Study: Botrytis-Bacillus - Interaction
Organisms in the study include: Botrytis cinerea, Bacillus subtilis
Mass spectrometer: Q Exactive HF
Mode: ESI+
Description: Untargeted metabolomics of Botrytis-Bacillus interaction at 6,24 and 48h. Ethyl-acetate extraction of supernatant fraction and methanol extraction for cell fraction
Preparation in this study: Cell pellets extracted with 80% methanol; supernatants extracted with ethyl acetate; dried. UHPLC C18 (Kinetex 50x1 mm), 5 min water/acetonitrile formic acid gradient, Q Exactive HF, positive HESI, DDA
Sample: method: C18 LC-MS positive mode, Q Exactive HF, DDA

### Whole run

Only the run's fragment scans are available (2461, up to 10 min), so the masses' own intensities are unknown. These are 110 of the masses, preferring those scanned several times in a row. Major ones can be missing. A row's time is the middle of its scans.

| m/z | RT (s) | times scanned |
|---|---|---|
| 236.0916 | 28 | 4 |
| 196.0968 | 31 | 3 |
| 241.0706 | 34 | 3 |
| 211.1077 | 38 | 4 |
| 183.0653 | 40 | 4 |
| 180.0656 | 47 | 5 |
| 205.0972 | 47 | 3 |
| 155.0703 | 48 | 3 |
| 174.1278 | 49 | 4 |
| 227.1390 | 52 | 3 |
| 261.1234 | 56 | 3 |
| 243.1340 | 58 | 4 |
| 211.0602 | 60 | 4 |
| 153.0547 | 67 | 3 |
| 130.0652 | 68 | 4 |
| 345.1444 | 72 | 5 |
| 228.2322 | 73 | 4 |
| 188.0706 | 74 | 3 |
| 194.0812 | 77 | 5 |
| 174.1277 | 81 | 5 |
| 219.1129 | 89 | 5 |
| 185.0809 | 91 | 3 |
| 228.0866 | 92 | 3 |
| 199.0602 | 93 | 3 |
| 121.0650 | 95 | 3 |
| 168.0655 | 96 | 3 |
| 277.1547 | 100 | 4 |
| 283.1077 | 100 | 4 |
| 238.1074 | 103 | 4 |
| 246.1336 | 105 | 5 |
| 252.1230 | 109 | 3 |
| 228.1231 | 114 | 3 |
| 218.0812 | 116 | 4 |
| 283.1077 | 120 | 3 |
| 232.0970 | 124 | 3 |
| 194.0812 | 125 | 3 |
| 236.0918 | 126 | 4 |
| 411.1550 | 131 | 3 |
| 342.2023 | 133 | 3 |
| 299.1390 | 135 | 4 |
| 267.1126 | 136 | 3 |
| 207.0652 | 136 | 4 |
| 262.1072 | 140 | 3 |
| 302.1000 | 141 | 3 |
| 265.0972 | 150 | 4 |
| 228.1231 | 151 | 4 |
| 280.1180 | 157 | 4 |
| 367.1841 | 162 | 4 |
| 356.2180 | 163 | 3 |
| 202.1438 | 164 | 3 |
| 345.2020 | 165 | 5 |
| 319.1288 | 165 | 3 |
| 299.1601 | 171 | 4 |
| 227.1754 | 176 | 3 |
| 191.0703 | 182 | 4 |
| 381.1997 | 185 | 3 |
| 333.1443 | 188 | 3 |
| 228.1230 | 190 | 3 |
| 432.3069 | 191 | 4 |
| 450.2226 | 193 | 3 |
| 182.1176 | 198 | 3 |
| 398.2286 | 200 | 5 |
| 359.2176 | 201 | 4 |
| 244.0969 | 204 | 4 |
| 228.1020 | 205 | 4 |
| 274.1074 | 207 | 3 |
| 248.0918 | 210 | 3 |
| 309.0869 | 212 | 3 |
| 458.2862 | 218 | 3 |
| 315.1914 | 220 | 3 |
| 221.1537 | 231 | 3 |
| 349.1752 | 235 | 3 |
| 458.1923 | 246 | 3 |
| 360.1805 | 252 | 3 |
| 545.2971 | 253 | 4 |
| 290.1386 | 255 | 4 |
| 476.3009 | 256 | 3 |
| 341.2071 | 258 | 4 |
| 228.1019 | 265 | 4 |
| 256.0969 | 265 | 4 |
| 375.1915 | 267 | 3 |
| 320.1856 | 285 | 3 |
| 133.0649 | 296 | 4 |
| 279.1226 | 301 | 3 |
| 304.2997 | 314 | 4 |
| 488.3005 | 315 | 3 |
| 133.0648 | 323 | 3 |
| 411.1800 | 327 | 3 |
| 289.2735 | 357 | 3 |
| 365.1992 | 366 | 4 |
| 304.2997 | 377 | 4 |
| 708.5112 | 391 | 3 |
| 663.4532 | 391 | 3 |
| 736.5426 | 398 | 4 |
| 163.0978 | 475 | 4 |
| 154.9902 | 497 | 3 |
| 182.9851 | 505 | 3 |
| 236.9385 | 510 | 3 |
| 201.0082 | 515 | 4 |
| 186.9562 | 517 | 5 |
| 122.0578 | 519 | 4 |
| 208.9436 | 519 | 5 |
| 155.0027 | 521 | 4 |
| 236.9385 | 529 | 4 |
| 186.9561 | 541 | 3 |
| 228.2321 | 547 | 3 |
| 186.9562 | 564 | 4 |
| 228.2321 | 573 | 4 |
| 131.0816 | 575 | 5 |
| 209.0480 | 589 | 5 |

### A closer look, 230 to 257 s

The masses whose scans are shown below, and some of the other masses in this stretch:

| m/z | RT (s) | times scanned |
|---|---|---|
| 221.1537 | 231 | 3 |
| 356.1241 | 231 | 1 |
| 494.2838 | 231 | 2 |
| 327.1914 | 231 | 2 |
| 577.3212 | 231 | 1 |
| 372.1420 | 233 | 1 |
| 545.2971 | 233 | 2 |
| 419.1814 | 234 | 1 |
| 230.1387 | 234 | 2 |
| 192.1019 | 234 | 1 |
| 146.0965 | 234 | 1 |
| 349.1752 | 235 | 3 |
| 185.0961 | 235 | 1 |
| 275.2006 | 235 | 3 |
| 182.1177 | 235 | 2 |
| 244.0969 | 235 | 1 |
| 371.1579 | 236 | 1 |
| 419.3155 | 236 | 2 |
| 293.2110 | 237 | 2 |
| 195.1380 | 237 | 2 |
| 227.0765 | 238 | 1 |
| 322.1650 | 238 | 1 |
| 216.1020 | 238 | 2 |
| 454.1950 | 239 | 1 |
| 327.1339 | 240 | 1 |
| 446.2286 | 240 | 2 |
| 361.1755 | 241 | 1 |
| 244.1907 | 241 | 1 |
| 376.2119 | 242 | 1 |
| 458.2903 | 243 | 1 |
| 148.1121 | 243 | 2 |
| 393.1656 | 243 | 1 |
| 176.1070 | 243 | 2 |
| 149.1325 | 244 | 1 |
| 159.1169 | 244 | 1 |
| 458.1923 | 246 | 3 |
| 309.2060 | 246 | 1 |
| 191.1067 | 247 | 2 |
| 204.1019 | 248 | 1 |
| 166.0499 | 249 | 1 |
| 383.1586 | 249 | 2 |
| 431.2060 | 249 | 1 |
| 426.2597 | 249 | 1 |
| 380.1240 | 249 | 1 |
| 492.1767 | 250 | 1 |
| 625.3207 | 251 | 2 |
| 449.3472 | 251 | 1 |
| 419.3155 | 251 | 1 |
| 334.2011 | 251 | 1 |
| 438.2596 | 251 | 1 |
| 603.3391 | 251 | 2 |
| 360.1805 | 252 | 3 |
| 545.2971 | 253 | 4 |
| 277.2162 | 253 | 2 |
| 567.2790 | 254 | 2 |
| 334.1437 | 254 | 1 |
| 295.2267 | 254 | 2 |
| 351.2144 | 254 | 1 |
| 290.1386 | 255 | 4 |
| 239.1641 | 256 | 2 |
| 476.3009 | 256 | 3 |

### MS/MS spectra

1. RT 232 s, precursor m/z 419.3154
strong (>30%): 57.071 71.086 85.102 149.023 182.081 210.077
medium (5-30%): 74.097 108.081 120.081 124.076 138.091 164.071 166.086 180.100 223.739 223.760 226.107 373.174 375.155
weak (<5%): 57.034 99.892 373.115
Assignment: Ion C26H43O4+, likely [M+H]+ of C26H42O4; structure open. Confidence 0.94.
Structure candidates for C26H42O4 [M+H]+, most likely first: Maxacalcitol, C=C1C(=CC=C2CCCC3(C)C2CCC3C(C)OCCC(C)(C)O)CC(O)CC1O (0.39) | Diisononyl phthalate, CC(C)CCCCCCOC(=O)c1ccccc1C(=O)OCCCCCCC(C)C (0.12) | Octyl decyl phthalate, CCCCCCCCCCOC(=O)c1ccccc1C(=O)OCCCCCCCC (0.07) | Dinonyl phthalate, CCCCCCCCCOC(=O)c1ccccc1C(=O)OCCCCCCCCC (0.04) | other (0.38)

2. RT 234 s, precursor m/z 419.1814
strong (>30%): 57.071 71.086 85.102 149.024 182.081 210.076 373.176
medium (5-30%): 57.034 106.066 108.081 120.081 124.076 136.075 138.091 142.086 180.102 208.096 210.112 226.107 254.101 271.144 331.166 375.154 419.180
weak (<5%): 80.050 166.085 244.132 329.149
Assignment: Formula C21H26N2O7 ([M+H]+), rings plus double bonds: 10. No structure assigned.

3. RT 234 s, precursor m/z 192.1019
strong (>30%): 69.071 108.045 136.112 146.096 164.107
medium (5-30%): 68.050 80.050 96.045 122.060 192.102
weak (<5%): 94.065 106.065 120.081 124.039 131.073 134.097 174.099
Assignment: The ion is C11H14NO2+. Confidence 1.00.

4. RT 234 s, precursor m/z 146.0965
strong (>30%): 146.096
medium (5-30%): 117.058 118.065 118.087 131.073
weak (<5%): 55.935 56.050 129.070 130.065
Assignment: The ion is C10H12N+. May be an in-source fragment. Confidence 1.00.

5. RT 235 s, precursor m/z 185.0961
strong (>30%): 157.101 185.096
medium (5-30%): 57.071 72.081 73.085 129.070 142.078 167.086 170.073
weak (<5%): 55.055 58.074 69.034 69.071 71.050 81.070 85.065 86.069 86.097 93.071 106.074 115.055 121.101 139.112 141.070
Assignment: The ion is C13H13O+. Confidence 1.00.

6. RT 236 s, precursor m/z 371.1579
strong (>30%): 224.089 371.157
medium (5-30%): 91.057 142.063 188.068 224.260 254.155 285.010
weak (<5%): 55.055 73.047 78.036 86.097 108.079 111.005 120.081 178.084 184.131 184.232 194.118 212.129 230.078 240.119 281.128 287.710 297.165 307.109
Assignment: Ion C18H24N2NaO5+, likely [M+Na]+ of C18H24N2O5; structure open. Confidence 0.90.

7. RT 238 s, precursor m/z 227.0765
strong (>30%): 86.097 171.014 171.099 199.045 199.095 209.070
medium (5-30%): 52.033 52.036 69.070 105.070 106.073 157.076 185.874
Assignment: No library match. Formula: undetermined. Precursor loses C2H4 to 199.045, C4H8 to 171.014.

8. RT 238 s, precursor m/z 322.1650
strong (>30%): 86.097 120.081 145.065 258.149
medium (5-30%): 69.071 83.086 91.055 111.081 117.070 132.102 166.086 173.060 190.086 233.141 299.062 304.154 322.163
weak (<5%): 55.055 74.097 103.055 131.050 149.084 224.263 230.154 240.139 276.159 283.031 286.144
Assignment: Ion C17H24NO5+, likely [M+H]+ of C17H23NO5; structure open. Confidence 0.99.
Structure candidates for C17H23NO5 [M+H]+, most likely first: CCC(C)C(NC(=O)CC(Cc1ccccc1)C(=O)O)C(=O)O (in silico) (0.12) | CCC(C)C(NC(=O)C(CC(=O)O)Cc1ccccc1)C(=O)O (in silico) (0.06) | other (0.82)

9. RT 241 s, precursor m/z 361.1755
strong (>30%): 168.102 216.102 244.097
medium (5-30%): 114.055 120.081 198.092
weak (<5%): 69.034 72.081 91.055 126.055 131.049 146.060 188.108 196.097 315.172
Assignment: Best formula C19H24N2O5 as [M+H]+; not identified further.

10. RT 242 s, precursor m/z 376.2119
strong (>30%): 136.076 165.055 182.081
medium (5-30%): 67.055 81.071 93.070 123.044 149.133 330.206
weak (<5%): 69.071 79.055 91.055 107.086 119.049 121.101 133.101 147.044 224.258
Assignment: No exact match. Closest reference: FA 10:1 amide of tyrosine ([M+H]+ 334.2013), shifted by +42.0106 (+C2H2O). Formula C21H29NO5, [M+H]+.

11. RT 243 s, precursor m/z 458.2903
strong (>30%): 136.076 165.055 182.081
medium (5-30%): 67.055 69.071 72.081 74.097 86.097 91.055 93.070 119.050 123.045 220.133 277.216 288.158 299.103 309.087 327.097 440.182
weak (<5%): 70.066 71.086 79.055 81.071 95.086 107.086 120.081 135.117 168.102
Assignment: Ion C27H40NO5+, likely [M+H]+ of C27H39NO5; structure open. Confidence 0.89.

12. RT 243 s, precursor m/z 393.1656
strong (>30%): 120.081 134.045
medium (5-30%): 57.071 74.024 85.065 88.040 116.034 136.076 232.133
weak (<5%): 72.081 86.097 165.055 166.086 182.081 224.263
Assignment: Ion C19H25N2O7+, likely [M+H]+ of C19H24N2O7; structure open. Confidence 0.99.

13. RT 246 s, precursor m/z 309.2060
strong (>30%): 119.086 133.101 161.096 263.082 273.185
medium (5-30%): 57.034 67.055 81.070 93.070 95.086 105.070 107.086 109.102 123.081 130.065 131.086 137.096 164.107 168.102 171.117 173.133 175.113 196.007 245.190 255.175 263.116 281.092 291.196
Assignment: The ion is C18H29O4+. Confidence 1.00.

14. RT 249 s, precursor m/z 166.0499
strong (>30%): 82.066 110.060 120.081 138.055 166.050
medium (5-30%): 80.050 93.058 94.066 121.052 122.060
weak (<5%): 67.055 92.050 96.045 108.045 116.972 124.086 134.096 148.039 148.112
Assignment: The ion is C8H8NO3+. Confidence 1.00.

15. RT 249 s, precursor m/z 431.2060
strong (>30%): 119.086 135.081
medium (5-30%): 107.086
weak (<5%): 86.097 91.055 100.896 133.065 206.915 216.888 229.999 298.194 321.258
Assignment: The ion is C24H31O7+. Confidence 0.98.

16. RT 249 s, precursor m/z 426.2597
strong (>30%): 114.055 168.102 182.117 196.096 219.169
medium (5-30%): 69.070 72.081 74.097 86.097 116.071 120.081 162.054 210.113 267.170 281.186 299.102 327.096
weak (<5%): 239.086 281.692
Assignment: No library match. Formula: undetermined. Low-mass fragments fit 114.055 C5H8NO2+, 86.097 C5H12N+, 74.097 C4H12N+, 72.081 C4H10N+, 69.070 C5H9+. Commonly read as 86.097 (leucine or isoleucine immonium), though other structures fit.

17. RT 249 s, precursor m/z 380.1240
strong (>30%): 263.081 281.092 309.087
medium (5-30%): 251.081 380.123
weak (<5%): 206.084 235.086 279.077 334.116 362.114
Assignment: Ion C20H18N3O5+, likely [M+H]+ of C20H17N3O5; structure open. Confidence 0.99.
Structure candidates for C20H17N3O5 [M+H]+, most likely first: CC(NC(=O)c1cc2c([nH]c3ccccc32)c(-c2ccc(CO)o2)n1)C(=O)O (in silico) (0.20) | other (0.80)

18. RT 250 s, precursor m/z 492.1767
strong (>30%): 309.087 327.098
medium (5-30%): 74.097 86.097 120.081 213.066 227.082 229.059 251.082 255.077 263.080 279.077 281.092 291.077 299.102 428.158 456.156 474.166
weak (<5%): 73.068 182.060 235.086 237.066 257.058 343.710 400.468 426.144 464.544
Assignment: Ion C26H26N3O7+, likely [M+H]+ of C26H25N3O7; structure open. Confidence 0.98.

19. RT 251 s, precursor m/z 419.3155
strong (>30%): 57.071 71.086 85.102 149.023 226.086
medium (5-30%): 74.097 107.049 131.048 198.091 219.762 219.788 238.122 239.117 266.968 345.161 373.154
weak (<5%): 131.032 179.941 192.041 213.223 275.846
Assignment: Ion C26H43O4+, likely [M+H]+ of C26H42O4; structure open. This scan alone may not settle the call. Confidence 0.92.

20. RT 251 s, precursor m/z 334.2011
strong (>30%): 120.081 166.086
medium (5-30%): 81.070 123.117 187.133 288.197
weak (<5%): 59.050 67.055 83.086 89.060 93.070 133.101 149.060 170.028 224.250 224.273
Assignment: Ion C19H28NO4+, likely [M+H]+ of C19H27NO4; structure open. Confidence 0.97.
Structure candidates for C19H27NO4 [M+H]+, most likely first: CC(=O)CCCCCCCC(=O)NC(Cc1ccccc1)C(=O)O (in silico) (0.19) | other (0.81)

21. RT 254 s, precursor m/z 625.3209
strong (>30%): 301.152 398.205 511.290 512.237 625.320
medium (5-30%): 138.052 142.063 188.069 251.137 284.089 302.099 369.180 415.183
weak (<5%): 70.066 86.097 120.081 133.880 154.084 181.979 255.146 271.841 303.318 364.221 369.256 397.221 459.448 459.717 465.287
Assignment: Ion C31H46N4NaO8+, likely [M+Na]+ of C31H46N4O8; structure open. Confidence 0.86.

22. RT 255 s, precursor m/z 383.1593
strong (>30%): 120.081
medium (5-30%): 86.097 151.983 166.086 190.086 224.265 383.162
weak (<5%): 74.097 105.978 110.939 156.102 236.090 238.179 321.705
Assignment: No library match. Formula: undetermined. Low-mass fragments fit 120.081 C8H10N+, 86.097 C5H12N+. Commonly read as 120.081 (phenylalanine immonium), though other structures fit.

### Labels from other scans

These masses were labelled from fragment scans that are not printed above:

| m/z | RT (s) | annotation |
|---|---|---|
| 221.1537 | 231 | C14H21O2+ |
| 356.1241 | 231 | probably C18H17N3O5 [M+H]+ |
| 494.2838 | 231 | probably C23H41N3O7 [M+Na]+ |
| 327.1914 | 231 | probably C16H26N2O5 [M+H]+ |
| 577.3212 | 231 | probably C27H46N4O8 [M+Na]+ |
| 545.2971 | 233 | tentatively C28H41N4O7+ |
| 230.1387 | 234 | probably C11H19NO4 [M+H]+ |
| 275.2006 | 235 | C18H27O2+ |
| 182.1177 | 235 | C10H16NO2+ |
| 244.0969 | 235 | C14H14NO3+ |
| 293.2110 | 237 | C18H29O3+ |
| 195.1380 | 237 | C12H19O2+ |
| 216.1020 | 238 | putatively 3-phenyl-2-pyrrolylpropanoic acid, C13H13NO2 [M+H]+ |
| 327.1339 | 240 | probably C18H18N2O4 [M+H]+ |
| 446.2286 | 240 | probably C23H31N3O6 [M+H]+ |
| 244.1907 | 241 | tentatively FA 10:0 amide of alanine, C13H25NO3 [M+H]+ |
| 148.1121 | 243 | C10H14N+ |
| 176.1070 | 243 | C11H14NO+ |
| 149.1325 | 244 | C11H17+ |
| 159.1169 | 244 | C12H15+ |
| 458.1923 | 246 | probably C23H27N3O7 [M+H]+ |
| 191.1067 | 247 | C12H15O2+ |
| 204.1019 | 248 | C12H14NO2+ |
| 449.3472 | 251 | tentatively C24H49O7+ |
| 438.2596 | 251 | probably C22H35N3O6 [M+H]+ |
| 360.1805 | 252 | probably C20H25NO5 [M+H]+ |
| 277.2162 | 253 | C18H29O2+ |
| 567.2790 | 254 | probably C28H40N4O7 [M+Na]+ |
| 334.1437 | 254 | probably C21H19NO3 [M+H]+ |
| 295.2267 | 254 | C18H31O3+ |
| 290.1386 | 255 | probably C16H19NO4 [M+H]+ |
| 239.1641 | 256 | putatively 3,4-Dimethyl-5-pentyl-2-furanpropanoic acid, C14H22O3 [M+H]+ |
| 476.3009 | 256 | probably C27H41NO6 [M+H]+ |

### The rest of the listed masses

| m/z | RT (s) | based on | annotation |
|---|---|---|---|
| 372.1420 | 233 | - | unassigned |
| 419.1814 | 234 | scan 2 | probably C21H26N2O7 [M+H]+ |
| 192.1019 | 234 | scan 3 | C11H14NO2+ |
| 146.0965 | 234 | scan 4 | C10H12N+ |
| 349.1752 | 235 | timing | probably [M+H]+ of the molecule that gives 371.1579 (C18H24N2O5) |
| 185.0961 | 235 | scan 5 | C13H13O+ |
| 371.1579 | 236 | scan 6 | probably C18H24N2O5 [M+Na]+ |
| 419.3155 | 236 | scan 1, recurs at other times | probably C26H42O4 [M+H]+ (perhaps background, or a peak's tail) |
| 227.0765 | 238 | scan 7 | unassigned |
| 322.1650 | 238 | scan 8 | probably C17H23NO5 [M+H]+ |
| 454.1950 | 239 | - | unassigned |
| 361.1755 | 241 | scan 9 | probably C19H24N2O5 [M+H]+ |
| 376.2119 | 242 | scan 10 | probably C21H29NO5 [M+H]+ |
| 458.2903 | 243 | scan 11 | probably C27H39NO5 [M+H]+ |
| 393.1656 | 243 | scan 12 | probably C19H24N2O7 [M+H]+ |
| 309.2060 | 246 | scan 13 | C18H29O4+ |
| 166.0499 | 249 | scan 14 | C8H8NO3+ |
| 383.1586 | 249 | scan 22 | unassigned |
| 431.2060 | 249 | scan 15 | C24H31O7+ |
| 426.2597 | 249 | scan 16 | unassigned |
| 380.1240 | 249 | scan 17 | probably C20H17N3O5 [M+H]+ |
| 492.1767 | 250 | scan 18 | probably C26H25N3O7 [M+H]+ |
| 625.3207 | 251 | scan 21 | probably C31H46N4O8 [M+Na]+ |
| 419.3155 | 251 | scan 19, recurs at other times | probably C26H42O4 [M+H]+ (perhaps background, or a peak's tail) |
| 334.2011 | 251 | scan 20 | probably C19H27NO4 [M+H]+ |
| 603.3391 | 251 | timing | probably [M+H]+ of the molecule that gives 625.3207 (C31H46N4O8) |
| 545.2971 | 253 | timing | probably [M+H]+ of the molecule that gives 567.2790 (C28H40N4O7) |
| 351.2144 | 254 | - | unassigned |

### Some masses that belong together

- At 236 s, 2 masses probably come from one molecule, C18H24N2O5: 371.1579 [M+Na]+ and 349.1752 [M+H]+.
- At 251 s, 2 masses probably come from one molecule, C31H46N4O8: 625.3207 [M+Na]+ and 603.3391 [M+H]+.
- At 254 s, 2 masses probably come from one molecule, C28H40N4O7: 567.2790 [M+Na]+ and 545.2971 [M+H]+.